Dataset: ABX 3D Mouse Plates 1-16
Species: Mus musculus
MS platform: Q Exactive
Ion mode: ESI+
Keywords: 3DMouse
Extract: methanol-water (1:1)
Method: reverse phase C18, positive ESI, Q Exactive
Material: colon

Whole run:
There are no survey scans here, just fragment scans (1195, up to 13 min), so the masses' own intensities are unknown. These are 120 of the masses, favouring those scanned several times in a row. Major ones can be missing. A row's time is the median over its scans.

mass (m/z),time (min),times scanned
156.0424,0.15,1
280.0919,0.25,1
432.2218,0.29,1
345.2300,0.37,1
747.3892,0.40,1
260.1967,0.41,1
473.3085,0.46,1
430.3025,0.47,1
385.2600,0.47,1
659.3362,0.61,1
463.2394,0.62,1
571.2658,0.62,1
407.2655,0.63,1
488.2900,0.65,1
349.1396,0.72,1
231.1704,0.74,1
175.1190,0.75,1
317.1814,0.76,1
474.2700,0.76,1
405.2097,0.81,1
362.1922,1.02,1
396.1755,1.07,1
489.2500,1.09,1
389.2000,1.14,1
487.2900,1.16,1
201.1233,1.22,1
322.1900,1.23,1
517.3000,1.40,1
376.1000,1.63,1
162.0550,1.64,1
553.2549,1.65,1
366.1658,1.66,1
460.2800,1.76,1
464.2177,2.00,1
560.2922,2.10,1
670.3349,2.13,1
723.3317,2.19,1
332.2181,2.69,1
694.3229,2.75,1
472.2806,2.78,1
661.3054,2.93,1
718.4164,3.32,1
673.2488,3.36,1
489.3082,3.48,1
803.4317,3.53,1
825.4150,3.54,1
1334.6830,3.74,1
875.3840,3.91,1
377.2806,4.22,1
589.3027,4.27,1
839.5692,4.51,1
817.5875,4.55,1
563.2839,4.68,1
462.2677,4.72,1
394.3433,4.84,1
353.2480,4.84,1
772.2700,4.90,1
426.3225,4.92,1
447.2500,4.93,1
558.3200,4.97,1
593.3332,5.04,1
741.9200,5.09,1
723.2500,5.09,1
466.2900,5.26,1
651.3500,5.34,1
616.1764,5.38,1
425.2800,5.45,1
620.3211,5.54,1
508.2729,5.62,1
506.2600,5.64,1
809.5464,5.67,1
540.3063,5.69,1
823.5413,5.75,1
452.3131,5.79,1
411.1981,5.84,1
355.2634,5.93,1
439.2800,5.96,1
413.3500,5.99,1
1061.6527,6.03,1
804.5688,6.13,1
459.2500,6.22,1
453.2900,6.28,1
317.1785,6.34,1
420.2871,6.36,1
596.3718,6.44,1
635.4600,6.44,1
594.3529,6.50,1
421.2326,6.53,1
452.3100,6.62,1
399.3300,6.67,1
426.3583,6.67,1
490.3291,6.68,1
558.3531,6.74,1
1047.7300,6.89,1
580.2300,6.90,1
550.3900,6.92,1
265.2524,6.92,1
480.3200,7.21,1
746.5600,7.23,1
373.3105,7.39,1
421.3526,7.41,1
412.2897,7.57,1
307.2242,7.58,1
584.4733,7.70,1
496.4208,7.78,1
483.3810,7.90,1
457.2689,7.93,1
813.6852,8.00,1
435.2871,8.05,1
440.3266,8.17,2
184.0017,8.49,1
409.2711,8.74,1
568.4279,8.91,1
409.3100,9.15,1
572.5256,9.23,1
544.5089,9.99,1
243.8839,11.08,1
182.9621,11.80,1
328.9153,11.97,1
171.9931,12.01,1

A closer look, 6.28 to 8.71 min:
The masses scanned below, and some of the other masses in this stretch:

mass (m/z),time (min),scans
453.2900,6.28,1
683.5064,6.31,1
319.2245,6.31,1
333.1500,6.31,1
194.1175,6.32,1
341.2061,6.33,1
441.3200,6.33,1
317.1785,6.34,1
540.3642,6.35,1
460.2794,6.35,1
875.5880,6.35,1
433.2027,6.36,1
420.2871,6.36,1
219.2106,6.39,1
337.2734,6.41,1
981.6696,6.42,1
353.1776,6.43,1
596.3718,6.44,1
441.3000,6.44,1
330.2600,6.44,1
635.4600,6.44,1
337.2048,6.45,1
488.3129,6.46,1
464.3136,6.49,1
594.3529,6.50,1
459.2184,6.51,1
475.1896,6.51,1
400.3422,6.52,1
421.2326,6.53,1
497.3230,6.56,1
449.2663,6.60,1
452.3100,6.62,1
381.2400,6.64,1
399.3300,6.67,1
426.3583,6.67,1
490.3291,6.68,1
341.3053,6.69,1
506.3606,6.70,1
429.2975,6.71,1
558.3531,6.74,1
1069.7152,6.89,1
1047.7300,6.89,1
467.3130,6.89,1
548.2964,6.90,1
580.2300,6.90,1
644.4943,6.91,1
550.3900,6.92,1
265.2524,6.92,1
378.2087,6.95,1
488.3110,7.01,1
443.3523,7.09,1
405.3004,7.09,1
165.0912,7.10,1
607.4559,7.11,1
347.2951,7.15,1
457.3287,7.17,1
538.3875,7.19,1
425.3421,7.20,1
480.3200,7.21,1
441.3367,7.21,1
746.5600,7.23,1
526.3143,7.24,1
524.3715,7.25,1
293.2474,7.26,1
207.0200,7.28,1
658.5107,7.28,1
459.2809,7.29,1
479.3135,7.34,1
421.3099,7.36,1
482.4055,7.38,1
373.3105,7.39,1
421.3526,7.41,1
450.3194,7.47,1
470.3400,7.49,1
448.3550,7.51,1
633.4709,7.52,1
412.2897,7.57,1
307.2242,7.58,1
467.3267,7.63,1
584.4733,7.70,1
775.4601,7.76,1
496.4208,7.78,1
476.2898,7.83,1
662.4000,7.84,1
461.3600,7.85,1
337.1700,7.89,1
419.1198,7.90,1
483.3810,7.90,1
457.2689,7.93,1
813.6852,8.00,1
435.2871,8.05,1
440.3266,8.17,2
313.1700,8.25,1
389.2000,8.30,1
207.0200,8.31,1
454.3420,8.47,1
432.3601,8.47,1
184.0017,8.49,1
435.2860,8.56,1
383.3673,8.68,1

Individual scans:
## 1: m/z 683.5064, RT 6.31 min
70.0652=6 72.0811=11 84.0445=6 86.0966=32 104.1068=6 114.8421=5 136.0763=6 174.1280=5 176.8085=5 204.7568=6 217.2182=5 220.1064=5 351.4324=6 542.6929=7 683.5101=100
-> By mass alone: 174.1280 C12H16N+, 136.0763 C8H10NO+, 104.1068 C5H14NO+, 86.0966 C5H12N+, 84.0445 C4H6NO+, 72.0811 C4H10N+, 70.0652 C4H8N+.

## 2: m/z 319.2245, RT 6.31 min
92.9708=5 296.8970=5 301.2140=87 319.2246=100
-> Likely formula C18H32O3 ([M+Na]+, ion C18H32NaO3+). (p = 0.72).
Fragment ions: m/z 319.2246 C18H32NaO3+ (precursor); m/z 301.2140 C18H30NaO2+ (loss of H2O)

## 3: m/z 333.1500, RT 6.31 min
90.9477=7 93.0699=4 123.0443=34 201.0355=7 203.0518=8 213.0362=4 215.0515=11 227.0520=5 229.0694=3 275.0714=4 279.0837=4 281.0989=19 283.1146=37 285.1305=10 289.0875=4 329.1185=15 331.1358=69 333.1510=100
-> By mass alone: 123.0443 C7H7O2+, 93.0699 C7H9+.

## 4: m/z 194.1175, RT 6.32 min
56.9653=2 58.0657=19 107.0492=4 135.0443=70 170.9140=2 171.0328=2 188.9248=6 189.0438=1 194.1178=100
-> Tentatively (4-carboxyphenyl)methyl-trimethylazanium, C[N+](C)(C)Cc1ccc(C(=O)O)cc1 (C11H16NO2, [M]+). (p = 0.57).
Fragment ions: m/z 194.1178 C11H16NO2+ (precursor); m/z 135.0443 C8H7O2+ (loss of C3H9N); m/z 107.0492 C7H7O+ (loss of C4H9NO); m/z 58.0657 C3H8N+
Possible structures for C11H16NO2 [M]+ (probability): (4-carboxyphenyl)methyl-trimethylazanium, C[N+](C)(C)Cc1ccc(C(=O)O)cc1, p=57%; (3-carboxyphenyl)methyl-trimethylazanium, C[N+](C)(C)Cc1cccc(C(=O)O)c1, p=6%; something else, p=37%

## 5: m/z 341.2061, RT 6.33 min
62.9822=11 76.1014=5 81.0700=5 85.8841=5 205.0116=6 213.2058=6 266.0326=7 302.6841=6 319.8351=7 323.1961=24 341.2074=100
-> Comes out with scan 2, and together they fit one molecule, C18H32O3, as [M+Na]+ there and [M+2Na-H]+ here. Going by this scan only: Precursor loses H2O to 323.1961. By mass alone: 81.0700 C6H9+.

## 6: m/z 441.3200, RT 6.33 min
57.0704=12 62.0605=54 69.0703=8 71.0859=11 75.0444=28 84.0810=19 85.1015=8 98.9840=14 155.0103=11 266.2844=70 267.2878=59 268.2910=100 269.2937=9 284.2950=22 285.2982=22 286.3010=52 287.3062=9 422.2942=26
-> By mass alone: 85.1015 C6H13+, 84.0810 C5H10N+, 75.0444 C3H7O2+, 71.0859 C5H11+, 69.0703 C5H9+, 62.0605 C2H8NO+, 57.0704 C4H9+.

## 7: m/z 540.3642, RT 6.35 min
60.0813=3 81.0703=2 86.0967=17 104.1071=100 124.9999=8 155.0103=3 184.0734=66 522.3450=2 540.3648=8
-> Likely formula C26H54NO8P ([M+H]+, ion C26H55NO8P+). (p = 0.94).
Fragment ions: m/z 540.3648 C26H55NO8P+ (precursor); m/z 184.0734 C5H15NO4P+; m/z 124.9999 C2H6O4P+; m/z 104.1071 C5H14NO+; m/z 86.0967 C5H12N+

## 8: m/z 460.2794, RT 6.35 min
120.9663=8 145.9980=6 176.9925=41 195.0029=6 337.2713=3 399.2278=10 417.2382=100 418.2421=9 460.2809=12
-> Tentatively the lipid LPE O-16:1 (C21H44NO6P, [M+Na]+). (p = 0.54).
Fragment ions: m/z 460.2809 C21H44NNaO6P+ (precursor); m/z 417.2382 C19H39NaO6P+ (loss of C2H5N); m/z 399.2278 C19H37NaO5P+ (loss of C2H7NO); m/z 195.0029 C3H9NaO6P+; m/z 176.9925 C3H7NaO5P+; m/z 145.9980 C2H6NNaO3P+

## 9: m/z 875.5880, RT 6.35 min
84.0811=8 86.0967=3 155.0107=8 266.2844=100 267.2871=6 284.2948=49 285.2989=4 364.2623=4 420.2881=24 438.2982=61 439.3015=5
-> Elutes with scan 8, and together they fit one molecule, C21H44NO6P, as [M+Na]+ there and [2M+H]+ here. The ion is then C42H89N2O12P2+.
Fragment ions: m/z 438.2982 C21H45NO6P+; m/z 420.2881 C21H43NO5P+; m/z 364.2623 C18H39NO4P+; m/z 284.2948 C18H38NO+; m/z 266.2844 C18H36N+; m/z 155.0107 C3H8O5P+; m/z 84.0811 C5H10N+

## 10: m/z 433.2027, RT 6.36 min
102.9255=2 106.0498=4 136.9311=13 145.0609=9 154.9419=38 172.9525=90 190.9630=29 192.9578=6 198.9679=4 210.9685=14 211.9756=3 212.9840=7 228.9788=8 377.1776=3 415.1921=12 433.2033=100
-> Precursor loses H2O to 415.1921. By mass alone: 145.0609 C5H9N2O3+.

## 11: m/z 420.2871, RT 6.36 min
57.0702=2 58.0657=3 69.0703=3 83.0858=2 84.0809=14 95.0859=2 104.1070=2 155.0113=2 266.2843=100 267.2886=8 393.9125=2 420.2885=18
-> Tentatively the lipid LPE O-16:1 (C21H44NO6P, [M+H-H2O]+). Another ion of the same compound would help confirm this. (p = 0.52).
Fragment ions: m/z 420.2885 C21H43NO5P+ (precursor); m/z 266.2843 C18H36N+; m/z 84.0809 C5H10N+

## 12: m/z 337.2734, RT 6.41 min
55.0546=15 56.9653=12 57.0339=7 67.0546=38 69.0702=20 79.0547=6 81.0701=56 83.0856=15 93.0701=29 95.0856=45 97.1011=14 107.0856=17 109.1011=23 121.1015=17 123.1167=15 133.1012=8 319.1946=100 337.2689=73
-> Composition C21H37O3+; not identified further. (p = 0.99).
Fragment ions: m/z 133.1012 C10H13+; m/z 123.1167 C9H15+; m/z 121.1015 C9H13+; m/z 109.1011 C8H13+; m/z 107.0856 C8H11+; m/z 97.1011 C7H13+; m/z 95.0856 C7H11+; m/z 93.0701 C7H9+; m/z 83.0856 C6H11+; m/z 81.0701 C6H9+; m/z 79.0547 C6H7+; m/z 69.0702 C5H9+; m/z 67.0546 C5H7+; m/z 57.0339 C3H5O+; m/z 55.0546 C4H7+

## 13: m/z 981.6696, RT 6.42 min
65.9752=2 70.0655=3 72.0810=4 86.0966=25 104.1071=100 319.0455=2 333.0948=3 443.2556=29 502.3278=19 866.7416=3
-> By mass alone: 104.1071 C5H14NO+, 86.0966 C5H12N+.

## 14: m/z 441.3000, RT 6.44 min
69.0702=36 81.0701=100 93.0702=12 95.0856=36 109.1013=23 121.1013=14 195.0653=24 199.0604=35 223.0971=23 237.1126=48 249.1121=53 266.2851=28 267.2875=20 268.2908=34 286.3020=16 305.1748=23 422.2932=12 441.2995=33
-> Likely formula C28H40O4 ([M+H]+, ion C28H41O4+). This scan alone may not settle the call. (p = 0.83).
Fragment ions: m/z 441.2995 C28H41O4+ (precursor); m/z 305.1748 C18H25O4+; m/z 249.1121 C14H17O4+; m/z 237.1126 C13H17O4+; m/z 223.0971 C12H15O4+; m/z 195.0653 C10H11O4+; m/z 121.1013 C9H13+; m/z 109.1013 C8H13+; m/z 95.0856 C7H11+; m/z 93.0702 C7H9+; m/z 81.0701 C6H9+; m/z 69.0702 C5H9+
Possible structures for C28H40O4 [M+H]+ (probability): CC(C)=CCCC(C)=CCC1(CC=C(C)C)C(=O)C(CC=C(C)C)=C(O)C(C(=O)O)=C1C, p=4%; CC(=O)C1=C(O)C2(CC=C(C)C)CC(CC=C(C)C)C(C)(C)C(CC=C(C)C)(C1=O)C2=O, p=3%; CC(C)=CCC(=O)C1=C(O)C2(C)CC(CC=C(C)C)C(C)(C)C(CC=C(C)C)(C1=O)C2=O, p=3%; CC(=O)c1c(O)cc(OCC=C(C)CCC=C(C)C)c(CC=C(C)CCC=C(C)C)c1O, p=3%; something else, p=87%

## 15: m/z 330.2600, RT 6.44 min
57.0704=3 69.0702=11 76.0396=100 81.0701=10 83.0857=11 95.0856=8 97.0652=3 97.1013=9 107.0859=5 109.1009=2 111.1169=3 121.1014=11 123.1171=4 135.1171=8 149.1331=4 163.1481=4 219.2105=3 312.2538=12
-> By mass alone: 121.1014 C9H13+, 97.1013 C7H13+, 95.0856 C7H11+, 83.0857 C6H11+, 81.0701 C6H9+, 76.0396 C2H6NO2+, 69.0702 C5H9+.

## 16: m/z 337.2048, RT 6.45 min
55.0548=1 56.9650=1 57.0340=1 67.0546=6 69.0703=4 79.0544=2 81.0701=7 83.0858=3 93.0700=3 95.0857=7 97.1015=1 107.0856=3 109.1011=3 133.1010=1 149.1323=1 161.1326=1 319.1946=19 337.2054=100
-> Ranked ion formulas (unconfirmed): C16H33O5S+ 0.19. Precursor loses H2O to 319.1946. By mass alone: 161.1326 C12H17+, 133.1010 C10H13+, 109.1011 C8H13+, 107.0856 C8H11+, 97.1015 C7H13+, 95.0857 C7H11+, 93.0700 C7H9+, 83.0858 C6H11+, 81.0701 C6H9+, 79.0544 C6H7+, 69.0703 C5H9+, 67.0546 C5H7+, 57.0340 C3H5O+, 55.0548 C4H7+.

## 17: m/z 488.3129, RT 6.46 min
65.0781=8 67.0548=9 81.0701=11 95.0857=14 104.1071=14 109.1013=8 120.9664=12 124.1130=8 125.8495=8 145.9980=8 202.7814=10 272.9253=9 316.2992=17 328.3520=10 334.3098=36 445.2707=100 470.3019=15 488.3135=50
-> Tentatively the lipid LPE O-18:1 (C23H48NO6P, [M+Na]+). Another ion of the same compound would help confirm this. (p = 0.72).
Fragment ions: m/z 488.3135 C23H48NNaO6P+ (precursor); m/z 470.3019 C23H46NNaO5P+ (loss of H2O); m/z 445.2707 C21H43NaO6P+ (loss of C2H5N); m/z 145.9980 C2H6NNaO3P+; m/z 124.1130 C8H14N+; m/z 109.1013 C8H13+; m/z 104.1071 C5H14NO+; m/z 95.0857 C7H11+; m/z 81.0701 C6H9+; m/z 67.0548 C5H7+

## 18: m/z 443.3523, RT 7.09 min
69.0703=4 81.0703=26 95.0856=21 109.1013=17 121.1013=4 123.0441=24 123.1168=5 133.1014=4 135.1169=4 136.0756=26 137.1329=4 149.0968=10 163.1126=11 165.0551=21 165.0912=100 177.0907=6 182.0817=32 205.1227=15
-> Tentative composition C29H47O3+. (p = 0.59).
Fragment ions: m/z 205.1227 C13H17O2+; m/z 177.0907 C11H13O2+; m/z 165.0912 C10H13O2+; m/z 165.0551 C9H9O3+; m/z 163.1126 C11H15O+; m/z 149.0968 C10H13O+; m/z 123.1168 C9H15+; m/z 123.0441 C7H7O2+; m/z 109.1013 C8H13+; m/z 95.0856 C7H11+; m/z 81.0703 C6H9+
Possible structures for C29H46O3 [M+H]+ (probability): CC(C)=CCCC(C)=CCCC(C)=CCCC(C)(O)CCc1c(C)c(C)c(O)c(O)c1C, p=11%; CC(C)=CCCC(C)=CCCC(C)=CCCC(C)(O)CCc1c(C)c(O)c(C)c(C)c1O, p=10%; CC(C)=CCCC(C)=CCCC(C)=CCCC(C)(O)CCc1c(C)c(C)c(C)c(O)c1O, p=10%; CCC(C)=CCCC(C)=CCCC(C)=CCC(C)(O)CCc1c(C)c(O)c(C)c(C)c1O, p=4%; something else, p=65%

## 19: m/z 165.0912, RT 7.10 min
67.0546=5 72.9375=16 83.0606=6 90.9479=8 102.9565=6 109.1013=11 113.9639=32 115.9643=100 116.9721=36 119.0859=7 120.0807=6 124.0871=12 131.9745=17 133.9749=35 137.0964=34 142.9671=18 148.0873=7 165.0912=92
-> Tentative composition C10H13O2+. Much of the strong signal is not assigned to this ion.

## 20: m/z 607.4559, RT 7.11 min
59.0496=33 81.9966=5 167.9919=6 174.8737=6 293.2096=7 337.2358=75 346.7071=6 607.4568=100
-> Tentative composition C34H64NaO7+. Another ion of the same compound would help confirm this. (p = 0.66).
Fragment ions: m/z 607.4568 C34H64NaO7+ (precursor); m/z 337.2358 C18H34NaO4+; m/z 293.2096 C16H30NaO3+; m/z 59.0496 C3H7O+

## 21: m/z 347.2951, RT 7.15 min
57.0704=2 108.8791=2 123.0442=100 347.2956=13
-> Tentative composition C23H39O2+. (p = 0.51).
Fragment ions: m/z 347.2956 C23H39O2+ (precursor); m/z 123.0442 C7H7O2+
Possible structures for C23H38O2 [M+H]+ (probability): hexadecyl benzoate, CCCCCCCCCCCCCCCCOC(=O)c1ccccc1, p=16%; 2-heptadecylcyclohexa-2,5-diene-1,4-dione, CCCCCCCCCCCCCCCCCC1=CC(=O)C=CC1=O, p=15%; 4-Hexadecyloxybenzaldehyde, CCCCCCCCCCCCCCCCOc1ccc(C=O)cc1, p=3%; something else, p=66%

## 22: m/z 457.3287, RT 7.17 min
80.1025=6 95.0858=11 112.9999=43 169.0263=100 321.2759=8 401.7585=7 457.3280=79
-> Ranked ion formulas (unconfirmed): C27H46NaO4+ 0.11. By mass alone: 95.0858 C7H11+.

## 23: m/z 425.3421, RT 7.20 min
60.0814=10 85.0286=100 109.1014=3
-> By mass alone: 85.0286 C4H5O2+, 60.0814 C3H10N+.

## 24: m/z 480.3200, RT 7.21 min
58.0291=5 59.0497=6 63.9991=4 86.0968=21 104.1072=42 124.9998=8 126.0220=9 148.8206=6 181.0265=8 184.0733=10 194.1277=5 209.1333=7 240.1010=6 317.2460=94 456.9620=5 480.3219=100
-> By mass alone: 104.1072 C5H14NO+, 86.0968 C5H12N+, 59.0497 C3H7O+.

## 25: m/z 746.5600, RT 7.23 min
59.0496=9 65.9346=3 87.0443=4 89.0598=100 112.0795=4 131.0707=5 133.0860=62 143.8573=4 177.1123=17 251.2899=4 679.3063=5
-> Likely formula C37H76O13 ([M+NH4]+, ion C37H80NO13+). (p = 0.88).
Fragment ions: m/z 177.1123 C8H17O4+; m/z 133.0860 C6H13O3+; m/z 131.0707 C6H11O3+; m/z 89.0598 C4H9O2+; m/z 87.0443 C4H7O2+; m/z 59.0496 C3H7O+
Possible structures for C37H76O13 [M+NH4]+ (probability): CCCCCCCCCCCCCOCCOCCOCCOCCOCCOCCOCCOCCOCCOCCOCCOCCO, p=46%; CC(C)CCCCCCCCCCOCCOCCOCCOCCOCCOCCOCCOCCOCCOCCOCCOCCO, p=4%; something else, p=50%

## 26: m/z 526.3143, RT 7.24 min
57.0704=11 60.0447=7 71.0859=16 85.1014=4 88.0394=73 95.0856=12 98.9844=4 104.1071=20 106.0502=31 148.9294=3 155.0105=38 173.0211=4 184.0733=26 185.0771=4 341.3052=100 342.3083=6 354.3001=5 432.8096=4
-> Tentatively the lipid LPS 18:0 (C24H48NO9P, [M+H]+). (p = 0.92).
Fragment ions: m/z 354.3001 C21H40NO3+; m/z 341.3052 C21H41O3+; m/z 184.0733 C5H15NO4P+; m/z 155.0105 C3H8O5P+; m/z 106.0502 C3H8NO3+; m/z 104.1071 C5H14NO+; m/z 95.0856 C7H11+; m/z 88.0394 C3H6NO2+; m/z 85.1014 C6H13+; m/z 71.0859 C5H11+; m/z 60.0447 C2H6NO+; m/z 57.0704 C4H9+

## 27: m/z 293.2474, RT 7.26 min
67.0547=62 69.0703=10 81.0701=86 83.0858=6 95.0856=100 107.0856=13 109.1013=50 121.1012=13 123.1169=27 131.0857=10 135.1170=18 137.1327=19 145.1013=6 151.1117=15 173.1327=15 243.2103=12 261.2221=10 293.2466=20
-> Tentatively the lipid FA 18:3 methyl ester (C19H32O2, [M+H]+). (p = 0.58).
Fragment ions: m/z 293.2466 C19H33O2+ (precursor); m/z 261.2221 C18H29O+ (loss of CH4O); m/z 243.2103 C18H27+; m/z 151.1117 C10H15O+; m/z 145.1013 C11H13+; m/z 137.1327 C10H17+; m/z 135.1170 C10H15+; m/z 131.0857 C10H11+; m/z 123.1169 C9H15+; m/z 121.1012 C9H13+; m/z 109.1013 C8H13+; m/z 107.0856 C8H11+; m/z 95.0856 C7H11+; m/z 83.0858 C6H11+; m/z 81.0701 C6H9+; m/z 69.0703 C5H9+; m/z 67.0547 C5H7+

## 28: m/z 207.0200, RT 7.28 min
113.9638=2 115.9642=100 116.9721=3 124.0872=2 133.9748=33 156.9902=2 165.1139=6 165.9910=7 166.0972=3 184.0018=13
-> Reads as inorganic or metal-containing ion. This scan alone may not settle the call. (p = 0.78)

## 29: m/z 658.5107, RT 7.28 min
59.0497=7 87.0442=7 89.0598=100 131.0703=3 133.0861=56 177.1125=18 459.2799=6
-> Likely formula C33H68O11 ([M+NH4]+, ion C33H72NO11+). (p = 0.78).
Fragment ions: m/z 459.2799 C20H43O11+; m/z 177.1125 C8H17O4+; m/z 133.0861 C6H13O3+; m/z 89.0598 C4H9O2+; m/z 87.0442 C4H7O2+; m/z 59.0497 C3H7O+
Possible structures for C33H68O11 [M+NH4]+ (probability): C13-Alcohol-10-ethoxylate, CCCCCCCCCCCCCOCCOCCOCCOCCOCCOCCOCCOCCOCCOCCO, p=23%; CCCCCCCCCCCC(C)OCCOCCOCCOCCOCCOCCOCCOCCOCCOCCO, p=20%; CC(C)CCCCCCCCCCOCCOCCOCCOCCOCCOCCOCCOCCOCCOCCO, p=5%; something else, p=52%

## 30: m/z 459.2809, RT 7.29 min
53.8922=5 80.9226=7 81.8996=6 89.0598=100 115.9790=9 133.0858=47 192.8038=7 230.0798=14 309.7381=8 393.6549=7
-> Likely decaethylene glycol, OCCOCCOCCOCCOCCOCCOCCOCCOCCOCCO (C20H42O11, [M+H]+). (p = 0.75). Likely class: Organooxygen compounds.
Fragment ions: m/z 230.0798 C10H14O6+•; m/z 133.0858 C6H13O3+ (piece *CCOCCOCCO); m/z 89.0598 C4H9O2+ (piece *CCOCCO)
Possible structures for C20H42O11 [M+H]+ (probability): decaethylene glycol, OCCOCCOCCOCCOCCOCCOCCOCCOCCOCCO, p=75%; something else, p=25%

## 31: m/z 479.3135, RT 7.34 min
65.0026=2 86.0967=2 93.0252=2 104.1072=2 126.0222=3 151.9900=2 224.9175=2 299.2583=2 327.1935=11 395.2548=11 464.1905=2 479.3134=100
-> By mass alone: 104.1072 C5H14NO+, 86.0967 C5H12N+.

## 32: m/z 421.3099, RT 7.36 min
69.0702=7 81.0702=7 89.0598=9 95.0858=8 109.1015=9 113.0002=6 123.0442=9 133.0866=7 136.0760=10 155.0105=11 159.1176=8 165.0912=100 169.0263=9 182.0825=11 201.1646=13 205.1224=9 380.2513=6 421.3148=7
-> Composition C29H41O2+; not identified further. This scan alone may not settle the call. (p = 0.90).
Fragment ions: m/z 421.3148 C29H41O2+ (precursor); m/z 205.1224 C13H17O2+; m/z 201.1646 C15H21+; m/z 165.0912 C10H13O2+; m/z 159.1176 C12H15+; m/z 123.0442 C7H7O2+; m/z 109.1015 C8H13+; m/z 95.0858 C7H11+; m/z 81.0702 C6H9+; m/z 69.0702 C5H9+
Possible structures (probability): CC(C)=CCCC(C)=CC=CC(C)=CC=CC1(C)CCc2c(C)c(O)c(C)c(C)c2O1 as [M+H]+, p=16%; COc1cc(C)c(OC)c(CC=C(C)CC(O)C=C(C)CCC=C(C)C(O)CC=C(C)C)c1 as [M+H-2H2O]+ (in silico), p=6%; something else, p=78%

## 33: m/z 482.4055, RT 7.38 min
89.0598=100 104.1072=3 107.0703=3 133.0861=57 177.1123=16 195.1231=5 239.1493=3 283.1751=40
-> Likely formula C25H52O7 ([M+NH4]+, ion C25H56NO7+). (p = 0.89).
Fragment ions: m/z 283.1751 C12H27O7+; m/z 195.1231 C8H19O5+
Possible structures for C25H52O7 [M+NH4]+ (probability): CCCCCCCCCCCCCOCCOCCOCCOCCOCCOCCO, p=27%; CCCCCCCCCCCC(C)OCCOCCOCCOCCOCCOCCO (in silico), p=8%; something else, p=65%

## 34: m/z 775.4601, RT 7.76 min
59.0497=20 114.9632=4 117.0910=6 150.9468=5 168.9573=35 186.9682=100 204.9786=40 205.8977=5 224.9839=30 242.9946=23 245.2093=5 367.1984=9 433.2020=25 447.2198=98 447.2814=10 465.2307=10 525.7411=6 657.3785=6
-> By mass alone: 117.0910 C6H13O2+, 59.0497 C3H7O+.

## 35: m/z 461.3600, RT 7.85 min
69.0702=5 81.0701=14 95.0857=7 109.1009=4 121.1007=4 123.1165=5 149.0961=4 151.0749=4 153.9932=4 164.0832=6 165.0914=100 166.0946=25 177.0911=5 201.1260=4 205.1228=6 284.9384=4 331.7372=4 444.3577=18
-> Likely formula C29H48O4 ([M+H]+, ion C29H49O4+). (p = 0.81).
Fragment ions: m/z 205.1228 C13H17O2+; m/z 177.0911 C11H13O2+; m/z 165.0914 C10H13O2+; m/z 149.0961 C10H13O+; m/z 123.1165 C9H15+; m/z 95.0857 C7H11+; m/z 81.0701 C6H9+; m/z 69.0702 C5H9+
Possible structures for C29H48O4 [M+H]+ (probability): 13'-carboxy-alpha-tocopherol, Cc1c(C)c2c(c(C)c1O)CCC(C)(CCCC(C)CCCC(C)CCCC(C)C(=O)O)O2, p=47%; Cc1c(O)cc2c(c1C)OC(C)(CCCC(C)C(CCC(C)CCCC(C)C)C(=O)O)CC2, p=5%; something else, p=48%

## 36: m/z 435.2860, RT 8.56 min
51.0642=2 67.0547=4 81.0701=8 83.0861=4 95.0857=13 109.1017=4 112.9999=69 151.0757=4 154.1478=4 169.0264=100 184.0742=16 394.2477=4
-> Likely formula C22H43O6P ([M+H]+, ion C22H44O6P+). (p = 0.96).
Fragment ions: m/z 169.0264 C4H10O5P+; m/z 112.9999 CH6O4P+; m/z 109.1017 C8H13+; m/z 95.0857 C7H11+; m/z 81.0701 C6H9+
Possible structures for C22H43O6P [M+H]+ (probability): CCCCCCCCC=CCCCCCCC=COCC(O)COP(=O)(O)OC (in silico), p=15%; something else, p=85%

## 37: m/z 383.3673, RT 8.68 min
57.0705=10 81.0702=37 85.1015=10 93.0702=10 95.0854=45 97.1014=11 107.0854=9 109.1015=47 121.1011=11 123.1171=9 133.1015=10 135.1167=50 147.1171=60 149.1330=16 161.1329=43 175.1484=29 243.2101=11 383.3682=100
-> Composition C28H47+; not identified further. (p = 1.00).
Fragment ions: m/z 383.3682 C28H47+ (precursor); m/z 243.2101 C18H27+; m/z 175.1484 C13H19+; m/z 161.1329 C12H17+; m/z 149.1330 C11H17+; m/z 147.1171 C11H15+; m/z 135.1167 C10H15+; m/z 133.1015 C10H13+; m/z 123.1171 C9H15+; m/z 121.1011 C9H13+; m/z 109.1015 C8H13+; m/z 107.0854 C8H11+; m/z 97.1014 C7H13+; m/z 95.0854 C7H11+; m/z 93.0702 C7H9+; m/z 85.1015 C6H13+; m/z 81.0702 C6H9+; m/z 57.0705 C4H9+

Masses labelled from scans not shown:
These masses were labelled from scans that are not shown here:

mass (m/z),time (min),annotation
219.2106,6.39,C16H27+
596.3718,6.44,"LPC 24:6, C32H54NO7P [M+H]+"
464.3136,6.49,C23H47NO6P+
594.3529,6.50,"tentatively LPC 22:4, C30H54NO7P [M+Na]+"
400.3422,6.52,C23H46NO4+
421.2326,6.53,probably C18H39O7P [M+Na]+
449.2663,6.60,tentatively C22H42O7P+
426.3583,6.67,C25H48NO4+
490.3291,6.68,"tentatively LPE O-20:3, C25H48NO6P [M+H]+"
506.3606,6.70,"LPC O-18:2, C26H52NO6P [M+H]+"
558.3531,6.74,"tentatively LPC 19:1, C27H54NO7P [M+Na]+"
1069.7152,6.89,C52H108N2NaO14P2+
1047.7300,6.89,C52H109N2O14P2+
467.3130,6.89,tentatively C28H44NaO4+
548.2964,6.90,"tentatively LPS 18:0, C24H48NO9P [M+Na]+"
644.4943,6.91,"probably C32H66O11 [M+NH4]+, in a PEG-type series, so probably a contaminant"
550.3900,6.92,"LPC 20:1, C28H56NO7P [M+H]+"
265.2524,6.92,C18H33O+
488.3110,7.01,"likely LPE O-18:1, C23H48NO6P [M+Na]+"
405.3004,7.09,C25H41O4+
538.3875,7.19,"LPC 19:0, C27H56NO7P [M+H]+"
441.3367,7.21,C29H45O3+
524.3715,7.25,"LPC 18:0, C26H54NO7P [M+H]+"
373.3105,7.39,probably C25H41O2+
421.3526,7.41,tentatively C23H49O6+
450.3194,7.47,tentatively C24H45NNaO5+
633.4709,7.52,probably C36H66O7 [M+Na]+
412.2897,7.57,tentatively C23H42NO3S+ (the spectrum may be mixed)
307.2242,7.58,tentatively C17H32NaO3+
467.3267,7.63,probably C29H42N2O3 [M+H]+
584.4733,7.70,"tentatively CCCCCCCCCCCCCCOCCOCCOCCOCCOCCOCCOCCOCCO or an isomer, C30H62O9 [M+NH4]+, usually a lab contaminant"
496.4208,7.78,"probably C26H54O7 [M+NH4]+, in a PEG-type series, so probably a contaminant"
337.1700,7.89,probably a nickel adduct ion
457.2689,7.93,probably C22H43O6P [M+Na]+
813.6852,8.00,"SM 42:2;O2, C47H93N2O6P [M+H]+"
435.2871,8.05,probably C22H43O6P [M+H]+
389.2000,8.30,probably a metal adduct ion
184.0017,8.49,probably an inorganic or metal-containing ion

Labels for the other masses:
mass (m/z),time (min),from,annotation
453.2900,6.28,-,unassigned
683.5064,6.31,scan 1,unassigned
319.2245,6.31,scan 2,probably C18H32O3 [M+Na]+
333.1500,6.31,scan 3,unassigned
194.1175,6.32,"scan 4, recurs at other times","tentatively (4-carboxyphenyl)methyl-trimethylazanium, C11H16NO2 [M]+, usually a lab contaminant (perhaps background, or a peak's tail)"
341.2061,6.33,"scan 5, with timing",probably [M+2Na-H]+ of the molecule that gives 319.2245 (C18H32O3)
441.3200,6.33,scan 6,unassigned
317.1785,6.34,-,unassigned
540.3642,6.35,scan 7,probably C26H54NO8P [M+H]+
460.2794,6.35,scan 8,"tentatively LPE O-16:1, C21H44NO6P [M+Na]+"
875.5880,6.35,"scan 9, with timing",probably [2M+H]+ of the molecule that gives 460.2794 (tentatively LPE O-16:1)
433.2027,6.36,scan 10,unassigned
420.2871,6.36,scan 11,"tentatively LPE O-16:1, C21H44NO6P [M+H-H2O]+"
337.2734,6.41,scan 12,C21H37O3+
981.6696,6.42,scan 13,unassigned
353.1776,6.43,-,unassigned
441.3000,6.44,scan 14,probably C28H40O4 [M+H]+
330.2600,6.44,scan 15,unassigned
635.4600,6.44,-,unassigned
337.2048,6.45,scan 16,unassigned
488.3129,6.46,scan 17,"tentatively LPE O-18:1, C23H48NO6P [M+Na]+"
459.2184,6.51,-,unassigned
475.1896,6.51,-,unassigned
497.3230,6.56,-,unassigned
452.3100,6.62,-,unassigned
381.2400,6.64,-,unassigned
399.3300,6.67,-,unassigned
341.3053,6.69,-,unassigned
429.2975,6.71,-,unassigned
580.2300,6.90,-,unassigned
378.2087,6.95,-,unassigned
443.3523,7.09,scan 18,tentatively C29H47O3+
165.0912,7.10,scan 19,tentatively C10H13O2+ (the spectrum may be mixed)
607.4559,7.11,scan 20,tentatively C34H64NaO7+
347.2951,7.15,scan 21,tentatively C23H39O2+
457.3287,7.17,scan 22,unassigned
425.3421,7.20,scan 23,unassigned
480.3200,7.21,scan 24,unassigned
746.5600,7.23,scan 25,probably C37H76O13 [M+NH4]+
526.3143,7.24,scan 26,"tentatively LPS 18:0, C24H48NO9P [M+H]+"
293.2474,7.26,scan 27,"tentatively FA 18:3 methyl ester, C19H32O2 [M+H]+"
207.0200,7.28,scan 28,probably an inorganic or metal-containing ion
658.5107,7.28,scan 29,probably C33H68O11 [M+NH4]+
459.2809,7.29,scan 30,"likely decaethylene glycol, C20H42O11 [M+H]+, usually a lab contaminant"
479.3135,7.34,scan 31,unassigned
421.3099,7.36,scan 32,probably C29H41O2+
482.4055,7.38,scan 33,"probably C25H52O7 [M+NH4]+, in a PEG-type series, so probably a contaminant"
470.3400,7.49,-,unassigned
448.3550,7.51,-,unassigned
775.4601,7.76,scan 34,unassigned
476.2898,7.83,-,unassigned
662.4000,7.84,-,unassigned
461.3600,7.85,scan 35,probably C29H48O4 [M+H]+
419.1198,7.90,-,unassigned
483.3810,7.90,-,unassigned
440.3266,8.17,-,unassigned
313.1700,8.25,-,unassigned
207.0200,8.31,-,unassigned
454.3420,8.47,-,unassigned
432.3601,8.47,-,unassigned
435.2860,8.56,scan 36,probably C22H43O6P [M+H]+
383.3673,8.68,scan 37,C28H47+

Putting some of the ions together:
- At 6.31 min, 2 masses probably come from one molecule, C18H32O3: 319.2245 [M+Na]+ and 341.2061 [M+2Na-H]+.
- At 6.35 min, 2 masses probably come from one molecule, tentatively LPE O-16:1 (C21H44NO6P): 460.2794 [M+Na]+ and 875.5880 [2M+H]+.